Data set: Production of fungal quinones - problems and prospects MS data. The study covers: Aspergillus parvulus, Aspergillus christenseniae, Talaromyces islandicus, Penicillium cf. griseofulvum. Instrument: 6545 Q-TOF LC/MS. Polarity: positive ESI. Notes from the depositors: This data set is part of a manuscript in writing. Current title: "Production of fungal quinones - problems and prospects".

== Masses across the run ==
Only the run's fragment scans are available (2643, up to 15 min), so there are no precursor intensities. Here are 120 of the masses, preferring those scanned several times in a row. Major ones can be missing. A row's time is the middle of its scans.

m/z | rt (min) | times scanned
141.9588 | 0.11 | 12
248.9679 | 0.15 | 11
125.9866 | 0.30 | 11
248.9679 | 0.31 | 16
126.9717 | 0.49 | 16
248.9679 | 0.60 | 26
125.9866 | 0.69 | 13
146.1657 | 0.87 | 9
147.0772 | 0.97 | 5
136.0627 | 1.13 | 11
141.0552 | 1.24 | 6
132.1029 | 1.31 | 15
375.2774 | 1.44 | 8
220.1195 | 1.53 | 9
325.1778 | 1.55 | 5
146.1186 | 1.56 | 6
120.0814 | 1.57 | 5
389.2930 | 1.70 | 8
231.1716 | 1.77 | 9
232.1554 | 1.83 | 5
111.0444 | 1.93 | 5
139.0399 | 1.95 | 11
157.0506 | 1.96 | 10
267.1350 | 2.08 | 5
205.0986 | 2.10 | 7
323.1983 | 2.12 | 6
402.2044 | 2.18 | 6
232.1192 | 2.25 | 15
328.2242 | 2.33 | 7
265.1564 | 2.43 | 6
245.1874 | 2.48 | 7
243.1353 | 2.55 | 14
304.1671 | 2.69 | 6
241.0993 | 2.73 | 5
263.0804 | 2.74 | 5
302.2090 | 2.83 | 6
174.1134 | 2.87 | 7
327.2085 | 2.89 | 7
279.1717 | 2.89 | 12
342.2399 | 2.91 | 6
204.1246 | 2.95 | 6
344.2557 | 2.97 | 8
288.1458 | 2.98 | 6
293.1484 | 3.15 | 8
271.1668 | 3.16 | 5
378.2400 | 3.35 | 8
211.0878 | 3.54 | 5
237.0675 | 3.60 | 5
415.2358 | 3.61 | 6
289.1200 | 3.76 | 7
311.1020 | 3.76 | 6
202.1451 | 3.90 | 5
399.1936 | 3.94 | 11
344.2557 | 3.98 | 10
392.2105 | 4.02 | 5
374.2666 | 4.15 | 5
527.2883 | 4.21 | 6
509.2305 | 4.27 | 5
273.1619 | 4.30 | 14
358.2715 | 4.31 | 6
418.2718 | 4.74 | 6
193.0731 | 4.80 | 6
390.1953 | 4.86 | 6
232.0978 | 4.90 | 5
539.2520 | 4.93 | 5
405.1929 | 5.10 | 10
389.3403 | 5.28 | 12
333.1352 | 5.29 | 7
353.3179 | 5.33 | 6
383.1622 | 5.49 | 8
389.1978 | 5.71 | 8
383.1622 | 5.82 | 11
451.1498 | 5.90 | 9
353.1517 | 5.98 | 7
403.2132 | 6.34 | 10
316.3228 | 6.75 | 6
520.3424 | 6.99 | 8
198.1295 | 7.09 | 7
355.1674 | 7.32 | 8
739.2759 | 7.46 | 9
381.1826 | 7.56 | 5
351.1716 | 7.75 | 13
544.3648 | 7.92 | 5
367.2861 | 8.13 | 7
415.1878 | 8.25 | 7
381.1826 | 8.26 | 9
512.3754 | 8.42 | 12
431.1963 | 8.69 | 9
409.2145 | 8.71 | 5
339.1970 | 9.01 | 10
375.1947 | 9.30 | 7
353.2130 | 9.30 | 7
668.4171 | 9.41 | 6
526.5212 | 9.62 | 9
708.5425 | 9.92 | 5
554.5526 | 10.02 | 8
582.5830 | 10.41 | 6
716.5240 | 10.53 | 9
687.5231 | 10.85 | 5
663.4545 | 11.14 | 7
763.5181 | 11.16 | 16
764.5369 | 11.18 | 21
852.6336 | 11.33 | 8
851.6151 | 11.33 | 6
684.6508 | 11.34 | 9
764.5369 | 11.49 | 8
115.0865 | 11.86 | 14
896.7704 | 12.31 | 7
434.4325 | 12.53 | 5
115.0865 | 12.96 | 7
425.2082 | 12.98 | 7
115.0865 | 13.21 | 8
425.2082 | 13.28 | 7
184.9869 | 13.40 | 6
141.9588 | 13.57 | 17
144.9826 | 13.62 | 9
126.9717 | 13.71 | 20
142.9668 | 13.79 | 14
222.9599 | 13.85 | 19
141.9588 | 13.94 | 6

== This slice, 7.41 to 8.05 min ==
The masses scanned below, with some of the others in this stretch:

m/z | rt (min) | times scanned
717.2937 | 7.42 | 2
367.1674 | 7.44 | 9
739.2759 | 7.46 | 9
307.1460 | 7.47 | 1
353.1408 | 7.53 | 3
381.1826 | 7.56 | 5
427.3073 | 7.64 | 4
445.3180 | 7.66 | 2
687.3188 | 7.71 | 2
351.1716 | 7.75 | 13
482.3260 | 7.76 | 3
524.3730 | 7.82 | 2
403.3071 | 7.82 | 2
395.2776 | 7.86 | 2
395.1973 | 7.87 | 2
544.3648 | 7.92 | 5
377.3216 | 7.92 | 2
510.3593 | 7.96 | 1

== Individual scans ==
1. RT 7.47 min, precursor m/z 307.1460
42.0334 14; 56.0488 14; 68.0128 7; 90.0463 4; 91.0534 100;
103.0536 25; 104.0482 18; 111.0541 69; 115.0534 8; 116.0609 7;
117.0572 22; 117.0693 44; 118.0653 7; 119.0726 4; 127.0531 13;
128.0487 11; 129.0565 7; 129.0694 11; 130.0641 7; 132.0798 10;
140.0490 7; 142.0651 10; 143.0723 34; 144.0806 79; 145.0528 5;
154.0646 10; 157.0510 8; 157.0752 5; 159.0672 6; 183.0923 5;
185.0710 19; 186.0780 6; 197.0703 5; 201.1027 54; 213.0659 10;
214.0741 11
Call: Likely formula C19H18N2O2 ([M+H]+, ion C19H19N2O2+). (p = 0.98).
Structure candidates for C19H18N2O2 [M+H]+, most likely first:
COc1nc(Cc2ccccc2)c(=O)[nH]c1Cc1ccccc1 (0.36)
Cn1c(Cc2ccccc2)c(O)nc(Cc2ccccc2)c1=O (in silico) (0.04)
not listed (0.60)
Assigned peaks:
214.0741 C12H10N2O2+•
213.0659 C12H9N2O2+ (loss of C7H10)
201.1027 C12H13N2O+
197.0703 C12H9N2O+
185.0710 C11H9N2O+
183.0923 C12H11N2+
157.0752 C10H9N2+
154.0646 C11H8N+
144.0806 C10H10N+
143.0723 C10H9N+•
142.0651 C10H8N+
140.0490 C10H6N+
132.0798 C9H10N+
130.0641 C9H8N+
129.0694 C10H9+
128.0487 C9H6N+
127.0531 C10H7+
118.0653 C8H8N+
117.0693 C9H9+
117.0572 C8H7N+•
115.0534 C9H7+
111.0541 C5H7N2O+
104.0482 C7H6N+
103.0536 C8H7+
91.0534 C7H7+
68.0128 C3H2NO+
56.0488 C3H6N+
42.0334 C2H4N+

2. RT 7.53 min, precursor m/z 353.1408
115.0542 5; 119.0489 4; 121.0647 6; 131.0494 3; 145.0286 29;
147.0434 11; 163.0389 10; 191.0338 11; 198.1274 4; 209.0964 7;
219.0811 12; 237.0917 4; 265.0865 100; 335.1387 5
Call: Likely formula C21H20O5 ([M+H]+, ion C21H21O5+). (p = 0.97).
Structure candidates for C21H20O5 [M+H]+, most likely first:
Flavipesin A, CCCOC(=O)C1(Cc2ccccc2)OC(=O)C(O)=C1c1ccccc1 (0.11)
CC(C)OC(=O)C(Cc1ccccc1)c1c(O)c2ccccc2oc1=O (0.07)
CC(C)OC(=O)C1(Cc2ccccc2)OC(=O)C(O)=C1c1ccccc1 (in silico) (0.04)
CC(C)OC(=O)C1(Cc2ccccc2)OC(=O)C(=Cc2ccccc2)O1 (in silico) (0.04)
not listed (0.74)
Assigned peaks:
265.0865 C17H13O3+ (loss of C4H8O2)
219.0811 C16H11O+
209.0964 C15H13O+
191.0338 C10H7O4+
163.0389 C9H7O3+
147.0434 C9H7O2+
145.0286 C9H5O2+
121.0647 C8H9O+
115.0542 C9H7+

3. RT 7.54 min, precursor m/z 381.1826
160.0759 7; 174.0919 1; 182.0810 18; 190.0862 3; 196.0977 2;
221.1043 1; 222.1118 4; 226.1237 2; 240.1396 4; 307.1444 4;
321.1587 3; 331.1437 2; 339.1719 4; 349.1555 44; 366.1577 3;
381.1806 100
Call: Composition C22H25N2O4+; not identified further. (p = 0.98).
Assigned peaks:
381.1806 C22H25N2O4+ precursor
349.1555 C21H21N2O3+ (loss of CH4O)
321.1587 C20H21N2O2+ (loss of C2H4O2)
307.1444 C19H19N2O2+ (loss of C3H6O2)
222.1118 C12H16NO3+
190.0862 C11H12NO2+
182.0810 C9H12NO3+
160.0759 C10H10NO+

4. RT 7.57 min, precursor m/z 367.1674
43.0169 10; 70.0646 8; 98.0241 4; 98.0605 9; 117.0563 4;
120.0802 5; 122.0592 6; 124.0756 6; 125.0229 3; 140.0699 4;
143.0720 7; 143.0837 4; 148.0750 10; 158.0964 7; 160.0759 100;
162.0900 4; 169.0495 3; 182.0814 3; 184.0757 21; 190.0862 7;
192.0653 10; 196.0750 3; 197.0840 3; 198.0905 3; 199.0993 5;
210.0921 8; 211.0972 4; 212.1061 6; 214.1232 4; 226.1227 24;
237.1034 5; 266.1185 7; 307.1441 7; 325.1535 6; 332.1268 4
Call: Likely formula C21H22N2O4 ([M+H]+, ion C21H23N2O4+). (p = 0.93).
Structure candidates for C21H22N2O4 [M+H]+, most likely first:
Speradine a, CC(=O)C1=C(O)C2C3C4C(=O)N(C)c5cccc(c54)CC3C(C)(C)N2C1=O (0.42)
not listed (0.58)
Assigned peaks:
325.1535 C19H21N2O3+ (loss of C2H2O)
307.1441 C19H19N2O2+ (loss of C2H4O2)
266.1185 C17H16NO2+
226.1227 C15H16NO+
212.1061 C14H14NO+
210.0921 C14H12NO+
192.0653 C10H10NO3+
190.0862 C11H12NO2+
184.0757 C12H10NO+
162.0900 C10H12NO+
160.0759 C10H10NO+
158.0964 C11H12N+
148.0750 C9H10NO+
140.0699 C7H10NO2+
124.0756 C7H10NO+
122.0592 C7H8NO+
120.0802 C8H10N+
98.0605 C5H8NO+
70.0646 C4H8N+
43.0169 C2H3O+

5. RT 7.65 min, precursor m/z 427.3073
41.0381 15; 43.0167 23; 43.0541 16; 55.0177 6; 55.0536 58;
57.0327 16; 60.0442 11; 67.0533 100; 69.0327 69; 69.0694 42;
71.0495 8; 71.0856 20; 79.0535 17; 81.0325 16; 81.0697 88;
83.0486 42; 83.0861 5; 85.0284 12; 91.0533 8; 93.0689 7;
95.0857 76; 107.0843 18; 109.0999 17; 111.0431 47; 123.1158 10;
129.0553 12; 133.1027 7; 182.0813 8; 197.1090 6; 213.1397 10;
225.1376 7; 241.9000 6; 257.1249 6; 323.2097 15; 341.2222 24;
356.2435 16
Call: Composition C24H43O6+; not identified further. (p = 0.93).
Structure candidates for C24H42O6 [M+H]+, most likely first:
CCCCCC=CCC=CCCCCCCCC(=O)OCC(O)C1OCC(O)C1O (0.13)
CCCCCC=CCC=CCCCCCCCC(=O)OC(CO)C1OCC(O)C1O (0.04)
not listed (0.83)
Assigned peaks:
129.0553 C6H9O3+
123.1158 C9H15+
111.0431 C6H7O2+
109.0999 C8H13+
107.0843 C8H11+
95.0857 C7H11+
93.0689 C7H9+
91.0533 C7H7+
85.0284 C4H5O2+
83.0861 C6H11+
83.0486 C5H7O+
81.0697 C6H9+
81.0325 C5H5O+
79.0535 C6H7+
71.0856 C5H11+
71.0495 C4H7O+
69.0694 C5H9+
69.0327 C4H5O+
67.0533 C5H7+
57.0327 C3H5O+
55.0536 C4H7+
55.0177 C3H3O+
43.0541 C3H7+
43.0167 C2H3O+
41.0381 C3H5+

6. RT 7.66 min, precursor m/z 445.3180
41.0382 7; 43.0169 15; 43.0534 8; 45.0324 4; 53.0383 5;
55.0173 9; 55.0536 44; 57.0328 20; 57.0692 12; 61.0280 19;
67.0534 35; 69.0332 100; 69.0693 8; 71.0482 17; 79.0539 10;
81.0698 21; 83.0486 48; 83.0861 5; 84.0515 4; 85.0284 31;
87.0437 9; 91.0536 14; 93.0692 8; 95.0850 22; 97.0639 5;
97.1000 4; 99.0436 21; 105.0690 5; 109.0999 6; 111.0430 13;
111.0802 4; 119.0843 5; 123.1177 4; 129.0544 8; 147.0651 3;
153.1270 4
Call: A weak lead: FA 18:2 ester of mannitol, C24H44O7, [M+H]+. (p = 0.51).
Assigned peaks:
129.0544 C6H9O3+
119.0843 C9H11+
111.0430 C6H7O2+
109.0999 C8H13+
105.0690 C8H9+
99.0436 C5H7O2+
97.1000 C7H13+
97.0639 C6H9O+
95.0850 C7H11+
93.0692 C7H9+
91.0536 C7H7+
87.0437 C4H7O2+
85.0284 C4H5O2+
83.0861 C6H11+
83.0486 C5H7O+
81.0698 C6H9+
79.0539 C6H7+
71.0482 C4H7O+
69.0693 C5H9+
69.0332 C4H5O+
67.0534 C5H7+
61.0280 C2H5O2+
57.0692 C4H9+
57.0328 C3H5O+
55.0536 C4H7+
55.0173 C3H3O+
53.0383 C4H5+
43.0534 C3H7+
43.0169 C2H3O+
41.0382 C3H5+

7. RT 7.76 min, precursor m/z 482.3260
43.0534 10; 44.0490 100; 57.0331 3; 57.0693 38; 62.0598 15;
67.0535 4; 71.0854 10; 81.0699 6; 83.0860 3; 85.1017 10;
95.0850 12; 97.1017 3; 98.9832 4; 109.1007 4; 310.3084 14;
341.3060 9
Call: Likely the lipid LPE 18:0 (C23H48NO7P, [M+H]+). (p = 0.74).
Assigned peaks:
341.3060 C21H41O3+
310.3084 C20H40NO+
109.1007 C8H13+
95.0850 C7H11+
85.1017 C6H13+
81.0699 C6H9+
71.0854 C5H11+
62.0598 C2H8NO+
57.0693 C4H9+
44.0490 C2H6N+
43.0534 C3H7+

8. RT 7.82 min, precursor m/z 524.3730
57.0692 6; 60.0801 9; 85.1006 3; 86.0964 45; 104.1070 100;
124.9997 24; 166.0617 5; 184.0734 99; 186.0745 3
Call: lysophosphatidylcholine; LPC 18:0; C26H54NO7P; [M+H]+. Branching and the place of the chain on the backbone are not determined.
Assigned peaks:
184.0734 C5H15NO4P+
166.0617 C5H13NO3P+
124.9997 C2H6O4P+
104.1070 C5H14NO+
86.0964 C5H12N+
60.0801 C3H10N+
57.0692 C4H9+

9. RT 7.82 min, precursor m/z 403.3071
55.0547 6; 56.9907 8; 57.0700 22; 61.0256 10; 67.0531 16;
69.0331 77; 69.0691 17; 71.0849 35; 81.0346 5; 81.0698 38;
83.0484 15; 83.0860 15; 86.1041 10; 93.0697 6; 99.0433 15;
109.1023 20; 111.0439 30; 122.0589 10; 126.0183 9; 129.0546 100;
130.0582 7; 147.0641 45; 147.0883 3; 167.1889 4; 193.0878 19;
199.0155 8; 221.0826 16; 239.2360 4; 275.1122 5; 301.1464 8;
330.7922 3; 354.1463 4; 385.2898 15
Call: [M+H]+ of C22H42O6; a weak lead is Span 40, CCCCCCCCCCCCCCCC(=O)OCC(O)C1OCC(O)C1O or something close to it. (p = 0.63). Likely class: Fatty Acyls.
Assigned peaks:
239.2360 C16H31O+
147.0641 C6H11O4+
129.0546 C6H9O3+
111.0439 C6H7O2+
99.0433 C5H7O2+
93.0697 C7H9+
83.0860 C6H11+
83.0484 C5H7O+
81.0698 C6H9+
71.0849 C5H11+
69.0691 C5H9+
69.0331 C4H5O+
67.0531 C5H7+
57.0700 C4H9+
55.0547 C4H7+

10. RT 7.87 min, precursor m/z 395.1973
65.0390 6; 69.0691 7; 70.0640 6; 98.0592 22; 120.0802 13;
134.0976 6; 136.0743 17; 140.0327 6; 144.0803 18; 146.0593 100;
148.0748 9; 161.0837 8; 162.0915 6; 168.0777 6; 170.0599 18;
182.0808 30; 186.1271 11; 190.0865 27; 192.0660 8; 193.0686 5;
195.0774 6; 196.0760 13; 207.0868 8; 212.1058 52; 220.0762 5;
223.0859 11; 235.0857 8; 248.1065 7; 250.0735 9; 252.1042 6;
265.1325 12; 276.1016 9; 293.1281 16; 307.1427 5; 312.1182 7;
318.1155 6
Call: Ion formula probably C18H27N4O6+. The call may need more than this one scan. (p = 0.53).
Assigned peaks:
312.1182 C13H18N3O6+ (loss of C5H9N)
265.1325 C17H17N2O+
248.1065 C17H14NO+
235.0857 C15H11N2O+
220.0762 C15H10NO+
212.1058 C14H14NO+
196.0760 C13H10NO+
192.0660 C10H10NO3+
190.0865 C11H12NO2+
186.1271 C13H16N+
182.0808 C9H12NO3+
170.0599 C11H8NO+
162.0915 C10H12NO+
148.0748 C9H10NO+
146.0593 C9H8NO+
144.0803 C10H10N+
136.0743 C8H10NO+
120.0802 C8H10N+
98.0592 C5H8NO+
70.0640 C4H8N+
69.0691 C5H9+
65.0390 C5H5+

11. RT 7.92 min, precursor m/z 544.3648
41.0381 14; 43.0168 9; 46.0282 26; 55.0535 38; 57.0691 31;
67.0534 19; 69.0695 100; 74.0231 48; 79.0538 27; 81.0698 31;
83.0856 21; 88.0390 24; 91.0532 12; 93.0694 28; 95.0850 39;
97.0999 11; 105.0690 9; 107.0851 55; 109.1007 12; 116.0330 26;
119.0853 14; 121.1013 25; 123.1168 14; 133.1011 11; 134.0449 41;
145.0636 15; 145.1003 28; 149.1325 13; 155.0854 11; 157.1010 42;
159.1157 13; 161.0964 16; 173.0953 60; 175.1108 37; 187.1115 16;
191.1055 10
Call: Composition C32H50NO6+; not identified further. (p = 0.91).
Assigned peaks:
191.1055 C12H15O2+
187.1115 C13H15O+
175.1108 C12H15O+
173.0953 C12H13O+
161.0964 C11H13O+
159.1157 C12H15+
157.1010 C12H13+
155.0854 C12H11+
149.1325 C11H17+
145.1003 C11H13+
145.0636 C10H9O+
134.0449 C4H8NO4+
133.1011 C10H13+
123.1168 C9H15+
121.1013 C9H13+
119.0853 C9H11+
116.0330 C4H6NO3+
109.1007 C8H13+
107.0851 C8H11+
105.0690 C8H9+
97.0999 C7H13+
95.0850 C7H11+
93.0694 C7H9+
91.0532 C7H7+
88.0390 C3H6NO2+
83.0856 C6H11+
81.0698 C6H9+
79.0538 C6H7+
74.0231 C2H4NO2+
69.0695 C5H9+
67.0534 C5H7+
57.0691 C4H9+
55.0535 C4H7+
46.0282 CH4NO+
43.0168 C2H3O+
41.0381 C3H5+

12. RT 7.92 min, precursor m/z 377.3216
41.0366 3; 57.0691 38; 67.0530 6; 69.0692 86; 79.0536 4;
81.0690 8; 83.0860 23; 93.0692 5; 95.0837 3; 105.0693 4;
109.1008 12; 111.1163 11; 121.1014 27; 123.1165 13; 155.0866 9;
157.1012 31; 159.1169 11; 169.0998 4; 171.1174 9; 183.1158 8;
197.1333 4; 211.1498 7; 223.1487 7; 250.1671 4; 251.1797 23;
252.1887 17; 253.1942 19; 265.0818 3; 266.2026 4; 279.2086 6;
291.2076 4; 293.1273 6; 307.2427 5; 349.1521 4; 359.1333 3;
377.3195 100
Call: Likely formula C28H44O2 ([M+H-2H2O]+, ion C28H41+). (p = 0.80). Likely class: Steroids and steroid derivatives.
Structure candidates for C28H44O2 [M+H-2H2O]+, most likely first:
5,6-Epoxyergosterol, CC(C)C(C)C=CC(C)C1CCC2C3=CC4OC45CC(O)CCC5(C)C3CCC21C (0.10)
CC(C)C(C)C=CC(C)C1CCC2C3=CCC4(O)CC(O)CCC4(C)C3=CCC21C (in silico) (0.04)
CC(C)C(C)C=CC(C)C1CCC2C3=CC(O)C4=CC(O)CCC4(C)C3CCC21C (in silico) (0.04)
not listed (0.82)
Assigned peaks:
377.3195 C28H41+ precursor
307.2427 C23H31+ (loss of C5H10)
291.2076 C22H27+ (loss of C6H14)
279.2086 C21H27+ (loss of C7H14)
253.1942 C19H25+
251.1797 C19H23+
223.1487 C17H19+
197.1333 C15H17+
183.1158 C14H15+
171.1174 C13H15+
169.0998 C13H13+
159.1169 C12H15+
157.1012 C12H13+
123.1165 C9H15+
121.1014 C9H13+
111.1163 C8H15+
109.1008 C8H13+
105.0693 C8H9+
93.0692 C7H9+
83.0860 C6H11+
81.0690 C6H9+
79.0536 C6H7+
69.0692 C5H9+
67.0530 C5H7+
57.0691 C4H9+

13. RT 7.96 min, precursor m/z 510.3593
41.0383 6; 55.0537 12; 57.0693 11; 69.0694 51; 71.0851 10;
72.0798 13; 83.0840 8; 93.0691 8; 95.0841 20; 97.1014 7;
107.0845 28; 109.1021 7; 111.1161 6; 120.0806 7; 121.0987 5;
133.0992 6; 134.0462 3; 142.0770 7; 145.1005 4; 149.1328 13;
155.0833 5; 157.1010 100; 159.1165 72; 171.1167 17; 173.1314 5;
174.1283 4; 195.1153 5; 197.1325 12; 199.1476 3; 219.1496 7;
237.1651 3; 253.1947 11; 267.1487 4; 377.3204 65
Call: Likely formula C32H47NO4 ([M+H]+, ion C32H48NO4+). (p = 0.80).
Assigned peaks:
377.3204 C28H41+
253.1947 C19H25+
197.1325 C15H17+
195.1153 C15H15+
174.1283 C12H16N+
173.1314 C13H17+
171.1167 C13H15+
159.1165 C12H15+
157.1010 C12H13+
149.1328 C11H17+
120.0806 C8H10N+
111.1161 C8H15+
107.0845 C8H11+
97.1014 C7H13+
95.0841 C7H11+
93.0691 C7H9+
72.0798 C4H10N+
71.0851 C5H11+
69.0694 C5H9+
57.0693 C4H9+
55.0537 C4H7+
41.0383 C3H5+

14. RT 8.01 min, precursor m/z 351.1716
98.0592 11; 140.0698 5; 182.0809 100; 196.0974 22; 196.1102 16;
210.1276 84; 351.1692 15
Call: Likely formula C21H22N2O3 ([M+H]+, ion C21H23N2O3+). (p = 0.70).
Assigned peaks:
351.1692 C21H23N2O3+ precursor
210.1276 C15H16N+
196.1102 C14H14N+
196.0974 C10H14NO3+
182.0809 C9H12NO3+
140.0698 C7H10NO2+
98.0592 C5H8NO+

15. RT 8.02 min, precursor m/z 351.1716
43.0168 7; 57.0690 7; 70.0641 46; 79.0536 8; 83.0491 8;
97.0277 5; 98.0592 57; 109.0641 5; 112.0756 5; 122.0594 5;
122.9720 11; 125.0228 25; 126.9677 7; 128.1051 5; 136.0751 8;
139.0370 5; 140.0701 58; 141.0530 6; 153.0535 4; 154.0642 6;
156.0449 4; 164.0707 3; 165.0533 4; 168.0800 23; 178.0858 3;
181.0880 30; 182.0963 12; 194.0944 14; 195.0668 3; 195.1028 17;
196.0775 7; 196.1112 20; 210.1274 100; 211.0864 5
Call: Likely formula C21H22N2O3 ([M+H]+, ion C21H23N2O3+). (p = 0.90).
Assigned peaks:
211.0864 C13H11N2O+
210.1274 C15H16N+
196.1112 C14H14N+
195.1028 C14H13N+•
194.0944 C14H12N+
182.0963 C13H12N+
181.0880 C13H11N+•
168.0800 C12H10N+
165.0533 C9H9O3+
154.0642 C11H8N+
140.0701 C7H10NO2+
136.0751 C8H10NO+
125.0228 C6H5O3+
122.0594 C7H8NO+
112.0756 C6H10NO+
109.0641 C7H9O+
98.0592 C5H8NO+
97.0277 C5H5O2+
83.0491 C5H7O+
79.0536 C6H7+
70.0641 C4H8N+
57.0690 C4H9+
43.0168 C2H3O+

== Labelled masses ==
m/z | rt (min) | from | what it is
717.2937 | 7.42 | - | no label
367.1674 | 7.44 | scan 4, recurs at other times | probably C21H22N2O4 [M+H]+ (perhaps background, or a peak's tail)
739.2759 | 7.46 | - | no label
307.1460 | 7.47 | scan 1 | probably C19H18N2O2 [M+H]+
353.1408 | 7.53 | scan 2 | probably C21H20O5 [M+H]+
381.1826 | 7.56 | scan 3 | C22H25N2O4+
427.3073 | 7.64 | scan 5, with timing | probably [M+H-H2O]+ of the molecule that gives 445.3180 (tentatively FA 18:2 ester of mannitol)
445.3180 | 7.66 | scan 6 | tentatively FA 18:2 ester of mannitol, C24H44O7 [M+H]+
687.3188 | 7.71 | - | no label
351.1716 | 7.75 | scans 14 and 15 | probably C21H22N2O3 [M+H]+
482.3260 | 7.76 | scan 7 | likely LPE 18:0, C23H48NO7P [M+H]+
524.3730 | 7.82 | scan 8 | LPC 18:0, C26H54NO7P [M+H]+
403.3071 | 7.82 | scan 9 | tentatively Span 40 or an isomer, C22H42O6 [M+H]+, usually a lab contaminant
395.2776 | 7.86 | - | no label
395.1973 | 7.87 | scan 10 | tentatively C18H27N4O6+
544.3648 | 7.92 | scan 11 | C32H50NO6+
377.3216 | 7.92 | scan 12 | probably C28H44O2 [M+H-2H2O]+
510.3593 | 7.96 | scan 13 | probably C32H47NO4 [M+H]+

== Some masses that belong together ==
- At 7.66 min, 2 masses probably come from one molecule, tentatively FA 18:2 ester of mannitol (C24H44O7): 445.3180 [M+H]+ and 427.3073 [M+H-H2O]+.